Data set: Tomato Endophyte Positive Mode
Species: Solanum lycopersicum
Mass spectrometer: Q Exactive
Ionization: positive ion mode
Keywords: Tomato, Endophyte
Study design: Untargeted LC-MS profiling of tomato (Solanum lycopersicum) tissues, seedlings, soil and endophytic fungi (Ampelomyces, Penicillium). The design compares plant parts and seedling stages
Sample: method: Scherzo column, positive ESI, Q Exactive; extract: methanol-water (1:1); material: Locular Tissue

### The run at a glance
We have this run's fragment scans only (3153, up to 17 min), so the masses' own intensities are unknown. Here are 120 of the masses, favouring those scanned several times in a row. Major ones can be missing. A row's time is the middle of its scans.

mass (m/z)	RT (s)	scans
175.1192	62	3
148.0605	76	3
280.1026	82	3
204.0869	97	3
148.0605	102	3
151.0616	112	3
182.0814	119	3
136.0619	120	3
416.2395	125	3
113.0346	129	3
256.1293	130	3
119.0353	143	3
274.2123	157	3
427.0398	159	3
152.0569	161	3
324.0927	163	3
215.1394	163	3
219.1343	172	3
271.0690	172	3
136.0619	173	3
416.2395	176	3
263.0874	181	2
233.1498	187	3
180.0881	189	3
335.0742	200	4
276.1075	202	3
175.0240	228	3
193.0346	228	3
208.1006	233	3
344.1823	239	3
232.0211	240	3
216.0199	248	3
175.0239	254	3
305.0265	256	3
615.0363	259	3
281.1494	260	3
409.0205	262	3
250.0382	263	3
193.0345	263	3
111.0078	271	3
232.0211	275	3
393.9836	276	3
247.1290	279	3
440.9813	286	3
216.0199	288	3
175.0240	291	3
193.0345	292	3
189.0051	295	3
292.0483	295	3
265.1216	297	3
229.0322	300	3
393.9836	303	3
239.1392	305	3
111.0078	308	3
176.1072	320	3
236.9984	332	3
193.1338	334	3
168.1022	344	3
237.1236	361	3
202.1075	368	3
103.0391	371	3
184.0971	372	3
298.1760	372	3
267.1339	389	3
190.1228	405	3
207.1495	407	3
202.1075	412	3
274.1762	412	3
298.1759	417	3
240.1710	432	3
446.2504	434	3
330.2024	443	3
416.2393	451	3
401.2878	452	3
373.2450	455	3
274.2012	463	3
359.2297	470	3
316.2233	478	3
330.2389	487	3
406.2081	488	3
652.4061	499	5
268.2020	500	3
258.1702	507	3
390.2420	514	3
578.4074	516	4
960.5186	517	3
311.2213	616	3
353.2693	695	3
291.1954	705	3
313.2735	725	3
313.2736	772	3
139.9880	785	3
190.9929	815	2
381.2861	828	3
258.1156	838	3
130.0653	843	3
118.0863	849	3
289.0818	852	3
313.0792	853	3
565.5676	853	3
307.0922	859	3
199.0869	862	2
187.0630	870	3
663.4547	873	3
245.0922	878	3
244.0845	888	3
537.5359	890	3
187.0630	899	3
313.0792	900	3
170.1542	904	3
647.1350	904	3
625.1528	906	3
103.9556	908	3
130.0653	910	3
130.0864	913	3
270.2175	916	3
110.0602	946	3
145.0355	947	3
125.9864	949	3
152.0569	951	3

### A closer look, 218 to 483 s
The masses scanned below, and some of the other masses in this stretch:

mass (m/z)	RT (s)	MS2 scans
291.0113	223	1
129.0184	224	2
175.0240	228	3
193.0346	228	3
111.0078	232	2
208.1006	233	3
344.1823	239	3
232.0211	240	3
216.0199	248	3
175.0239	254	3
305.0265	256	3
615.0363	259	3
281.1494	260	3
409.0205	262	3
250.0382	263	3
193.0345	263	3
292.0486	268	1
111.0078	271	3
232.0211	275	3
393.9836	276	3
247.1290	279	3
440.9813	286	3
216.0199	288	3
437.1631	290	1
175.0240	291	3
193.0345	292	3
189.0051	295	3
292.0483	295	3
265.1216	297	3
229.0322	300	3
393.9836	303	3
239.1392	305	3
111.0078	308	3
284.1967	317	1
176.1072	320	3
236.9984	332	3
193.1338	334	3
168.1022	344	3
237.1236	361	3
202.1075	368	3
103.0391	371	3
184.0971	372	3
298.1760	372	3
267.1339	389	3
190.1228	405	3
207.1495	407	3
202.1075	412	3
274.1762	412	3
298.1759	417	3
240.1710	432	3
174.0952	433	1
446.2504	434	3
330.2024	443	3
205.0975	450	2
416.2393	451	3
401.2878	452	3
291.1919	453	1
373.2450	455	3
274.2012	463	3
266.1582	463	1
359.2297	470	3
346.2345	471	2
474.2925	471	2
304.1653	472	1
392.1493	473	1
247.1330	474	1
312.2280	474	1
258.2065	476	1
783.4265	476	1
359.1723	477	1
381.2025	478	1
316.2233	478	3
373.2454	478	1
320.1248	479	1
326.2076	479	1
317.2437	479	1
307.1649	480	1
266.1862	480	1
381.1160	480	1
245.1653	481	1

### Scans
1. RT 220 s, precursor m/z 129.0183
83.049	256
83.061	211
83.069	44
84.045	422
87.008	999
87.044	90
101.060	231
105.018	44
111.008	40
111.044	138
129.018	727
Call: Best ion formula, uncertain: C5H5O4+.

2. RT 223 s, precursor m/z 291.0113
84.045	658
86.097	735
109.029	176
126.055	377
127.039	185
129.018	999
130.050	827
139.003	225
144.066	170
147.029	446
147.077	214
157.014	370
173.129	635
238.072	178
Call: Small ions: 157.014 C6H5O5+, 130.050 C5H8NO3+, 109.029 C6H5O2+, 86.097 C5H12N+, 84.045 C4H6NO+. Formula: undetermined. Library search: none.

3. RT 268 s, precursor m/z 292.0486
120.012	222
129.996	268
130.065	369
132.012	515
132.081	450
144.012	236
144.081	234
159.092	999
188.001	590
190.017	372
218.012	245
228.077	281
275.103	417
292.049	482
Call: Best ion formula, uncertain: C10H14NO7S+. A better scan would help confirm this. Confidence 0.68.
Fragment ions: 120.012 C3H6NO2S+ | 129.996 C4H4NO2S+ | 130.065 C9H8N+ | 132.012 C4H6NO2S+ | 132.081 C9H10N+ | 144.012 C5H6NO2S+ | 144.081 C10H10N+ | 188.001 C6H6NO4S+ | 190.017 C6H8NO4S+ | 218.012 C7H8NO5S+ | 292.049 C10H14NO7S+ (precursor)

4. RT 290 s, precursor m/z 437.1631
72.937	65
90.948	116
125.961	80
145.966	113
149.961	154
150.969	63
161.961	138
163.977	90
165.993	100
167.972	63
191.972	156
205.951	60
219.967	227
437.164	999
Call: Reads as iron adduct ion (FeC16H35N3O5S+). Confidence 0.66.

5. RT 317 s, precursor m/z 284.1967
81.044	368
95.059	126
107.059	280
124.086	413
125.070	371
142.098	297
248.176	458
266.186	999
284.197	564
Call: Losses from the precursor: H2O to 266.186, 2 H2O to 248.176. Small ions: 142.098 C6H12N3O+. Formula: undetermined. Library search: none.

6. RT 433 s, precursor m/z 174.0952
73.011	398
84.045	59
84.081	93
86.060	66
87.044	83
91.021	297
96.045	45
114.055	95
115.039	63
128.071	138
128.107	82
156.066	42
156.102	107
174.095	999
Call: Best ion formula, uncertain: C8H16NOS+. Confidence 0.53.
Fragment ions: 73.011 C3H5S+ | 84.045 C4H6NO+ | 84.081 C5H10N+ | 86.060 C4H8NO+ | 91.021 C3H7OS+ | 96.045 C5H6NO+ | 128.107 C7H14NO+ | 174.095 C8H16NOS+ (precursor)

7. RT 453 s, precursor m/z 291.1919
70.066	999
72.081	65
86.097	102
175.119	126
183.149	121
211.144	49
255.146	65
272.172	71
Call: Best ion formula, uncertain: C13H27N2O5+. Another ion of the same compound would help confirm this. Confidence 0.74.
Fragment ions: 70.066 C4H8N+ | 72.081 C4H10N+ | 86.097 C5H12N+ | 183.149 C10H19N2O+ | 211.144 C11H19N2O2+

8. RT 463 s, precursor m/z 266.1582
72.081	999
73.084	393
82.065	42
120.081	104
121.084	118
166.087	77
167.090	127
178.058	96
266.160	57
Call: [M+H]+ of C14H20N2O3; probably Valylphenylalanine, CC(C)C(N)C(=O)NC(Cc1ccccc1)C(=O)O or a near isomer. What was isolated is the M+1 isotope of that ion. Confidence 0.71.

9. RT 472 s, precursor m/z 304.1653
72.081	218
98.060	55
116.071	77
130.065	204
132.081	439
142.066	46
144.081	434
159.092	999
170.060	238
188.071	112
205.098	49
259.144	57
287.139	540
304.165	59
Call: [M+H]+ of C16H21N3O3; probably tryptophylvaline, CC(C)C(NC(=O)C(N)Cc1c[nH]c2ccccc12)C(=O)O or a near isomer. Confidence 0.75.
Fragment ions: 72.081 C4H10N+ | 98.060 C5H8NO+ | 116.071 C5H10NO2+ | 130.065 C9H8N+ | 132.081 C9H10N+ | 142.066 C10H8N+ | 144.081 C10H10N+ | 159.092 C10H11N2+ | 170.060 C11H8NO+ | 188.071 C11H10NO2+ | 205.098 C11H13N2O2+ | 259.144 C15H19N2O2+ | 287.139 C16H19N2O3+ | 304.165 C16H22N3O3+ (precursor)

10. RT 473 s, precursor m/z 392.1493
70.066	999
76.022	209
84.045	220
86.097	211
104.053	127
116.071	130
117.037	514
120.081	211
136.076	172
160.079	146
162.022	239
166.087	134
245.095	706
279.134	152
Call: Ion C15H26N3O7S+, likely [M+H]+ of C15H25N3O7S; structure open. Confidence 0.75. Likely class: Carboxylic acids and derivatives.
Fragment ions: 70.066 C4H8N+ | 76.022 C2H6NS+ | 84.045 C4H6NO+ | 86.097 C5H12N+ | 104.053 C4H10NS+ | 116.071 C5H10NO2+ | 117.037 C5H9OS+ | 120.081 C8H10N+ | 136.076 C8H10NO+ | 160.079 C7H14NOS+ | 162.022 C5H8NO3S+ | 166.087 C9H12NO2+ | 245.095 C10H17N2O3S+ | 279.134 C14H19N2O4+

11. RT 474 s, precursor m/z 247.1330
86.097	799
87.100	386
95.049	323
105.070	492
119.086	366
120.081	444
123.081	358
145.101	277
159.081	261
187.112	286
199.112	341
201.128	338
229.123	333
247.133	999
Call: Losses from the precursor: H2O to 229.123, CH2O2 to 201.128, C2H4O2 to 187.112. Small ions: 145.101 C11H13+, 123.081 C8H11O+, 119.086 C9H11+, 105.070 C8H9+, 95.049 C6H7O+, 86.097 C5H12N+. Formula: undetermined. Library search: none.

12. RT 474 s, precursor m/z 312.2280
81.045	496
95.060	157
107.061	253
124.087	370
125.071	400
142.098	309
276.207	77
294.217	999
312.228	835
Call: Ion C16H30N3O3+, likely [M+H]+ of C16H29N3O3; structure open. Confidence 0.82.
Possible structures for C16H29N3O3 [M+H]+ (probability): O=C(CCCCCCCCCO)NC(CO)Cc1cnc[nH]1 (in silico), p=0.13 | other, p=0.87
Fragment ions: 81.045 C4H5N2+ | 95.060 C5H7N2+ | 107.061 C6H7N2+ | 124.087 C6H10N3+ | 125.071 C6H9N2O+ | 142.098 C6H12N3O+ | 276.207 C16H26N3O+ | 294.217 C16H28N3O2+ | 312.228 C16H30N3O3+ (precursor)

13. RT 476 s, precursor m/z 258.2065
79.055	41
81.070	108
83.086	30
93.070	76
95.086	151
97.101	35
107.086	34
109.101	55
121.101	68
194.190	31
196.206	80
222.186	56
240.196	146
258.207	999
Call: Ion C14H28NO3+, likely [M+H]+ of C14H27NO3; structure open. Confidence 0.97.
Possible structures for C14H27NO3 [M+H]+ (probability): 14-amino-14-oxotetradecanoic acid, NC(=O)CCCCCCCCCCCCC(=O)O (in silico), p=0.15 | other, p=0.85
Fragment ions: 79.055 C6H7+ | 81.070 C6H9+ | 83.086 C6H11+ | 93.070 C7H9+ | 95.086 C7H11+ | 97.101 C7H13+ | 107.086 C8H11+ | 109.101 C8H13+ | 121.101 C9H13+ | 194.190 C13H24N+ | 196.206 C13H26N+ | 222.186 C14H24NO+ | 240.196 C14H26NO2+ | 258.207 C14H28NO3+ (precursor)

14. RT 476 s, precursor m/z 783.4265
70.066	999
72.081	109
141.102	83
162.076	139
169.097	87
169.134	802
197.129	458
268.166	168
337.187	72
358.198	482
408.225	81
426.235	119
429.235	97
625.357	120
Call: Ion C35H59N8O12+, likely [M+H]+ of C35H58N8O12; structure open. Confidence 0.89. Likely class: Polypeptides.
Fragment ions: 70.066 C4H8N+ | 72.081 C4H10N+ | 141.102 C7H13N2O+ | 162.076 C6H12NO4+ | 169.097 C8H13N2O2+ | 169.134 C9H17N2O+ | 197.129 C10H17N2O2+ | 268.166 C13H22N3O3+

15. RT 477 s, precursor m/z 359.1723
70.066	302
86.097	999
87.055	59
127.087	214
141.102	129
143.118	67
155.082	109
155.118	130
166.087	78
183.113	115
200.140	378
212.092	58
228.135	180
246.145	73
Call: Tentatively NCC(=O)NC(Cc1c[nH]c2ccccc12)C(=O)N1CCCC1C(=O)O or a related isomer (C18H22N4O4, [M+H]+). Confidence 0.53.
Fragment ions: 70.066 C4H8N+ | 86.097 C5H12N+ | 87.055 C3H7N2O+ | 127.087 C6H11N2O+ | 141.102 C7H13N2O+ | 143.118 C7H15N2O+ | 155.082 C7H11N2O2+ | 155.118 C8H15N2O+ | 166.087 C9H12NO2+ | 183.113 C9H15N2O2+ | 200.140 C9H18N3O2+ | 212.092 C10H14NO4+ | 228.135 C10H18N3O3+

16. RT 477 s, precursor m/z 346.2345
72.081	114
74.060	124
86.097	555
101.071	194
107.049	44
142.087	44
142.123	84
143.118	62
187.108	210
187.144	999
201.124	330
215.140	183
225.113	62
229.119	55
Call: Tentatively Thr-Ile-Leu, CCC(C)C(NC(=O)C(N)C(C)O)C(=O)NC(CC(C)C)C(=O)O or a related isomer (C16H31N3O5, [M+H]+). Confidence 0.51.
Possible structures for C16H31N3O5 [M+H]+ (probability): Thr-Ile-Leu, CCC(C)C(NC(=O)C(N)C(C)O)C(=O)NC(CC(C)C)C(=O)O, p=0.08 | Thr-Ile-Ile, CCC(C)C(NC(=O)C(NC(=O)C(N)C(C)O)C(C)CC)C(=O)O, p=0.05 | Thr-Leu-Leu, CC(C)CC(NC(=O)C(CC(C)C)NC(=O)C(N)C(C)O)C(=O)O, p=0.05 | Thr-Leu-Ile, CCC(C)C(NC(=O)C(CC(C)C)NC(=O)C(N)C(C)O)C(=O)O, p=0.04 | other, p=0.78
Fragment ions: 72.081 C4H10N+ | 74.060 C3H8NO+ | 86.097 C5H12N+ | 101.071 C4H9N2O+ | 107.049 C7H7O+ | 142.087 C7H12NO2+ | 142.123 C8H16NO+ | 143.118 C7H15N2O+ | 187.108 C8H15N2O3+ | 187.144 C9H19N2O2+ | 201.124 C9H17N2O3+ | 215.140 C10H19N2O3+ | 229.119 C10H17N2O4+

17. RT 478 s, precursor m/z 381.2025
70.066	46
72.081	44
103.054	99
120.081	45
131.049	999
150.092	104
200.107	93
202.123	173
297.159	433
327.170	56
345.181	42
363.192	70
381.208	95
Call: Ion C19H29N2O6+, likely [M+H]+ of C19H28N2O6; structure open. Confidence 0.96.
Possible structures for C19H28N2O6 [M+H]+ (probability): O=C(C=Cc1ccccc1)NCCCCNCC(=O)C(O)C(O)C(O)CO (in silico), p=0.19 | other, p=0.81
Fragment ions: 70.066 C4H8N+ | 72.081 C4H10N+ | 103.054 C8H7+ | 120.081 C8H10N+ | 131.049 C9H7O+ | 150.092 C9H12NO+ | 200.107 C13H14NO+ | 202.123 C13H16NO+ | 297.159 C18H21N2O2+ | 327.170 C19H23N2O3+ | 345.181 C19H25N2O4+ | 363.192 C19H27N2O5+

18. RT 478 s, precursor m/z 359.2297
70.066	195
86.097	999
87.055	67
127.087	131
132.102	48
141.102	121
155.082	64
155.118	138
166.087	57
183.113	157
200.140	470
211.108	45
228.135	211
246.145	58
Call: Tentatively Leu-Asn-Ile, CCC(C)C(NC(=O)C(CC(N)=O)NC(=O)C(N)CC(C)C)C(=O)O or a related isomer (C16H30N4O5, [M+H]+). Confidence 0.51.
Possible structures for C16H30N4O5 [M+H]+ (probability): Leu-Asn-Ile, CCC(C)C(NC(=O)C(CC(N)=O)NC(=O)C(N)CC(C)C)C(=O)O, p=0.17 | Ile-Asn-Ile, CCC(C)C(N)C(=O)NC(CC(N)=O)C(=O)NC(C(=O)O)C(C)CC, p=0.12 | Ile-Asn-Leu, CCC(C)C(N)C(=O)NC(CC(N)=O)C(=O)NC(CC(C)C)C(=O)O, p=0.07 | Leu-Asn-Leu, CC(C)CC(N)C(=O)NC(CC(N)=O)C(=O)NC(CC(C)C)C(=O)O, p=0.06 | other, p=0.58
Fragment ions: 70.066 C4H8N+ | 86.097 C5H12N+ | 87.055 C3H7N2O+ | 127.087 C6H11N2O+ | 132.102 C6H14NO2+ | 141.102 C7H13N2O+ | 155.082 C7H11N2O2+ | 155.118 C8H15N2O+ | 166.087 C9H12NO2+ | 183.113 C9H15N2O2+ | 200.140 C9H18N3O2+ | 211.108 C10H15N2O3+ | 228.135 C10H18N3O3+ | 246.145 C10H20N3O4+

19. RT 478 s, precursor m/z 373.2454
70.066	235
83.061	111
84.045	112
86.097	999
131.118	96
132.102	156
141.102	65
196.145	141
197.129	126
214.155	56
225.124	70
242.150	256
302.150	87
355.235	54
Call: Tentatively Gln-Leu-Ile, CCC(C)C(NC(=O)C(CC(C)C)NC(=O)C(N)CCC(N)=O)C(=O)O or a related isomer (C17H32N4O5, [M+H]+). Confidence 0.51. Likely class: Carboxylic acids and derivatives.
Fragment ions: 70.066 C4H8N+ | 83.061 C4H7N2+ | 84.045 C4H6NO+ | 86.097 C5H12N+ | 131.118 C6H15N2O+ | 132.102 C6H14NO2+ | 141.102 C7H13N2O+ | 196.145 C10H18N3O+ | 197.129 C10H17N2O2+ | 214.155 C10H20N3O2+ | 225.124 C11H17N2O3+ | 242.150 C11H20N3O3+ | 355.235 C17H31N4O4+

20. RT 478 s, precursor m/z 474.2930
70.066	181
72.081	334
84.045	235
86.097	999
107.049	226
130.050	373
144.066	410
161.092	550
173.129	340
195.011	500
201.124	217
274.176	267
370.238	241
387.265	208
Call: Ion C21H40N5O7+, likely [M+H]+ of C21H39N5O7; structure open. Confidence 0.89.
Fragment ions: 70.066 C4H8N+ | 72.081 C4H10N+ | 84.045 C4H6NO+ | 86.097 C5H12N+ | 107.049 C7H7O+ | 130.050 C5H8NO3+ | 144.066 C6H10NO3+ | 161.092 C6H13N2O3+ | 173.129 C8H17N2O2+ | 201.124 C9H17N2O3+ | 274.176 C12H24N3O4+

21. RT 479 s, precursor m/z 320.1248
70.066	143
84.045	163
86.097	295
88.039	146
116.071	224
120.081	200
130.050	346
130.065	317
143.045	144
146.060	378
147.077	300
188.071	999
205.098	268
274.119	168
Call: Tentatively aspartyltryptophan, NC(CC(=O)O)C(=O)NC(Cc1c[nH]c2ccccc12)C(=O)O or a related isomer (C15H17N3O5, [M+H]+). Confidence 0.69.
Fragment ions: 70.066 C4H8N+ | 84.045 C4H6NO+ | 86.097 C5H12N+ | 88.039 C3H6NO2+ | 116.071 C5H10NO2+ | 120.081 C8H10N+ | 130.050 C5H8NO3+ | 130.065 C9H8N+ | 143.045 C5H7N2O3+ | 146.060 C9H8NO+ | 147.077 C5H11N2O3+ | 188.071 C11H10NO2+ | 205.098 C11H13N2O2+ | 274.119 C14H16N3O3+

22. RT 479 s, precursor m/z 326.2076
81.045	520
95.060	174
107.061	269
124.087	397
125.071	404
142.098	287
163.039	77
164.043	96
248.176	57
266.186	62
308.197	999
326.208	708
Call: Ion C16H28N3O4+, likely [M+H]+ of C16H27N3O4; structure open. Confidence 0.95.
Fragment ions: 81.045 C4H5N2+ | 95.060 C5H7N2+ | 107.061 C6H7N2+ | 124.087 C6H10N3+ | 125.071 C6H9N2O+ | 142.098 C6H12N3O+ | 163.039 C9H7O3+ | 248.176 C14H22N3O+ | 266.186 C14H24N3O2+ | 308.197 C16H26N3O3+ | 326.208 C16H28N3O4+ (precursor)

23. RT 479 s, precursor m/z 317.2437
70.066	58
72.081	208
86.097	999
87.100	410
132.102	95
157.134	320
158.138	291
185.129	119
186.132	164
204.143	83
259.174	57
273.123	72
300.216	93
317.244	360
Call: Ion C16H33N2O4+, likely [M+H]+ of C16H32N2O4; structure open. Confidence 0.71.
Fragment ions: 70.066 C4H8N+ | 72.081 C4H10N+ | 86.097 C5H12N+ | 132.102 C6H14NO2+ | 157.134 C8H17N2O+ | 185.129 C9H17N2O2+ | 300.216 C16H30NO4+ | 317.244 C16H33N2O4+ (precursor)

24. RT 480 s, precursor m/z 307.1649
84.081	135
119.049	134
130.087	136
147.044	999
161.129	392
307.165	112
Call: Ion C16H23N2O4+, likely [M+H]+ of C16H22N2O4; structure open. Confidence 0.99.
Fragment ions: 84.081 C5H10N+ | 119.049 C8H7O+ | 130.087 C6H12NO2+ | 147.044 C9H7O2+ | 161.129 C7H17N2O2+ | 307.165 C16H23N2O4+ (precursor)

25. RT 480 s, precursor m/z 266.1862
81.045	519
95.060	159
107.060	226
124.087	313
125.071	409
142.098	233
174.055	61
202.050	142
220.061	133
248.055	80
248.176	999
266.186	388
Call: Formula only (level 4): C14H23N3O2, [M+H]+.
Fragment ions: 81.045 C4H5N2+ | 95.060 C5H7N2+ | 107.060 C6H7N2+ | 124.087 C6H10N3+ | 125.071 C6H9N2O+ | 142.098 C6H12N3O+ | 248.176 C14H22N3O+ | 266.186 C14H24N3O2+ (precursor)

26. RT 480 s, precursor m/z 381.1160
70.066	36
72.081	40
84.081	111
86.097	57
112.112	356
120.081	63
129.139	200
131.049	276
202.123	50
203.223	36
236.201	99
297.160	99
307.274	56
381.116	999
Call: Small ions: 129.139 C7H17N2+, 120.081 C8H10N+, 112.112 C7H14N+, 86.097 C5H12N+, 84.081 C5H10N+, 72.081 C4H10N+, 70.066 C4H8N+. Candidate ion formulas, none certain: C14H17N6O7+, score 0.24. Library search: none.

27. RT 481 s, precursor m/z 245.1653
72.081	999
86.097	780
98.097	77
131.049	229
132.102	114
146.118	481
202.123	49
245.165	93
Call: The ion is C15H21N2O+. Confidence 0.97.
Possible structures for C15H20N2O [M+H]+ (probability): N-(1-methylpiperidin-4-yl)-3-phenylprop-2-enamide, CN1CCC(NC(=O)C=Cc2ccccc2)CC1, p=0.31 | other, p=0.69
Fragment ions: 72.081 C4H10N+ | 86.097 C5H12N+ | 98.097 C6H12N+ | 131.049 C9H7O+ | 202.123 C13H16NO+ | 245.165 C15H21N2O+ (precursor)

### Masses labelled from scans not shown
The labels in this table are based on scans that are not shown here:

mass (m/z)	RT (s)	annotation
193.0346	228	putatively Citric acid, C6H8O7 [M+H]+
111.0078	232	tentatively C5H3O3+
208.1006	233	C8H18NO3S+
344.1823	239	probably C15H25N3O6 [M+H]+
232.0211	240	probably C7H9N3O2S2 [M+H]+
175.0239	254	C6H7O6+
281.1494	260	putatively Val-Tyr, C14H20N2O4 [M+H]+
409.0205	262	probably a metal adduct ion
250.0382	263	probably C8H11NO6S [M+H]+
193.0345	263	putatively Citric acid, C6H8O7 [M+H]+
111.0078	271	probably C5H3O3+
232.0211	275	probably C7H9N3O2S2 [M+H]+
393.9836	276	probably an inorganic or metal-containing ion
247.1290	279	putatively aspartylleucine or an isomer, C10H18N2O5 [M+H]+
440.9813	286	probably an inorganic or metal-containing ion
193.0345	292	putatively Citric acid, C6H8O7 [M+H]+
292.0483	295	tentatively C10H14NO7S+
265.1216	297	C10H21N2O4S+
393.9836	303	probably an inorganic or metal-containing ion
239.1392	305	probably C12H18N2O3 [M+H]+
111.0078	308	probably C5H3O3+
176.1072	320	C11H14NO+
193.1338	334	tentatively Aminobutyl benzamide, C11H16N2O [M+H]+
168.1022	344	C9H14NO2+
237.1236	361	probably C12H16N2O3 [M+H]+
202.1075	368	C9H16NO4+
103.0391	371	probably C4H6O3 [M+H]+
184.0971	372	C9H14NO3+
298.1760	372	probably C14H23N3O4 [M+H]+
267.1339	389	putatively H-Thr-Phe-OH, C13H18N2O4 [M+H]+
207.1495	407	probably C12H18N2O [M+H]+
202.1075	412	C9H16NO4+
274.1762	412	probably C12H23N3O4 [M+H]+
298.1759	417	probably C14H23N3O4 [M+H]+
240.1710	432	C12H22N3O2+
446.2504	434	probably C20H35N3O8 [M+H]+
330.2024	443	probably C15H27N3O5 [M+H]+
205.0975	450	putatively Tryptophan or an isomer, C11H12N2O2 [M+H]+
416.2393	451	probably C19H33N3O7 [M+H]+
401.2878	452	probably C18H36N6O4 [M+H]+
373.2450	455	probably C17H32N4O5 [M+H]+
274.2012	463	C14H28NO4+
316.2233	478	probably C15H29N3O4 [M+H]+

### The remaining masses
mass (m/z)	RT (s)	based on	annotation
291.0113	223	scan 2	unassigned
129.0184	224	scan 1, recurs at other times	tentatively C5H5O4+ (perhaps background, or a peak's tail)
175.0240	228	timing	probably [M+H-H2O]+ of the molecule that gives 193.0346 (putatively Citric acid)
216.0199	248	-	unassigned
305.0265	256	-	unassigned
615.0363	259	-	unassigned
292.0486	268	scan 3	tentatively C10H14NO7S+
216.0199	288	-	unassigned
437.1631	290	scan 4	probably an iron adduct ion
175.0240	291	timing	probably [M+H-H2O]+ of the molecule that gives 193.0345 (putatively Citric acid)
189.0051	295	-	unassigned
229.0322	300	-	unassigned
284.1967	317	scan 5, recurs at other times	unassigned (perhaps background, or a peak's tail)
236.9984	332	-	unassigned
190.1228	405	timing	probably [M+H-NH3]+ of the molecule that gives 207.1495 (C12H18N2O)
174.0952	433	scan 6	tentatively C8H16NOS+
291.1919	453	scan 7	tentatively C13H27N2O5+
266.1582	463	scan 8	perhaps an isotope peak of C14H21N2O3+
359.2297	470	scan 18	tentatively Leu-Asn-Ile or an isomer, C16H30N4O5 [M+H]+
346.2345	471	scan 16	tentatively Thr-Ile-Leu or an isomer, C16H31N3O5 [M+H]+
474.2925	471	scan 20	probably C21H39N5O7 [M+H]+
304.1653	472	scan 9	likely tryptophylvaline or an isomer, C16H21N3O3 [M+H]+
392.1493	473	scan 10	probably C15H25N3O7S [M+H]+
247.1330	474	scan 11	unassigned
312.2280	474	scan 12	probably C16H29N3O3 [M+H]+
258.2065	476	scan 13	probably C14H27NO3 [M+H]+
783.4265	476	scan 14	probably C35H58N8O12 [M+H]+
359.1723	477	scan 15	tentatively NCC(=O)NC(Cc1c[nH]c2ccccc12)C(=O)N1CCCC1C(=O)O or an isomer, C18H22N4O4 [M+H]+
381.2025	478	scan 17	probably C19H28N2O6 [M+H]+
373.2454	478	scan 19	tentatively Gln-Leu-Ile or an isomer, C17H32N4O5 [M+H]+
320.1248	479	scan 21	tentatively aspartyltryptophan or an isomer, C15H17N3O5 [M+H]+
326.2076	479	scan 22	probably C16H27N3O4 [M+H]+
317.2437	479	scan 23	probably C16H32N2O4 [M+H]+
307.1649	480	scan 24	probably C16H22N2O4 [M+H]+
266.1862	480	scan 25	probably C14H23N3O2 [M+H]+
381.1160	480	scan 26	unassigned
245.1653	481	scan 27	C15H21N2O+

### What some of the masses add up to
- At 228 s, 2 masses probably come from one molecule, putatively Citric acid (C6H8O7): 193.0346 [M+H]+ and 175.0240 [M+H-H2O]+.
- At 292 s, 2 masses probably come from one molecule, putatively Citric acid (C6H8O7): 193.0345 [M+H]+ and 175.0240 [M+H-H2O]+.
- At 407 s, 2 masses probably come from one molecule, C12H18N2O: 207.1495 [M+H]+ and 190.1228 [M+H-NH3]+.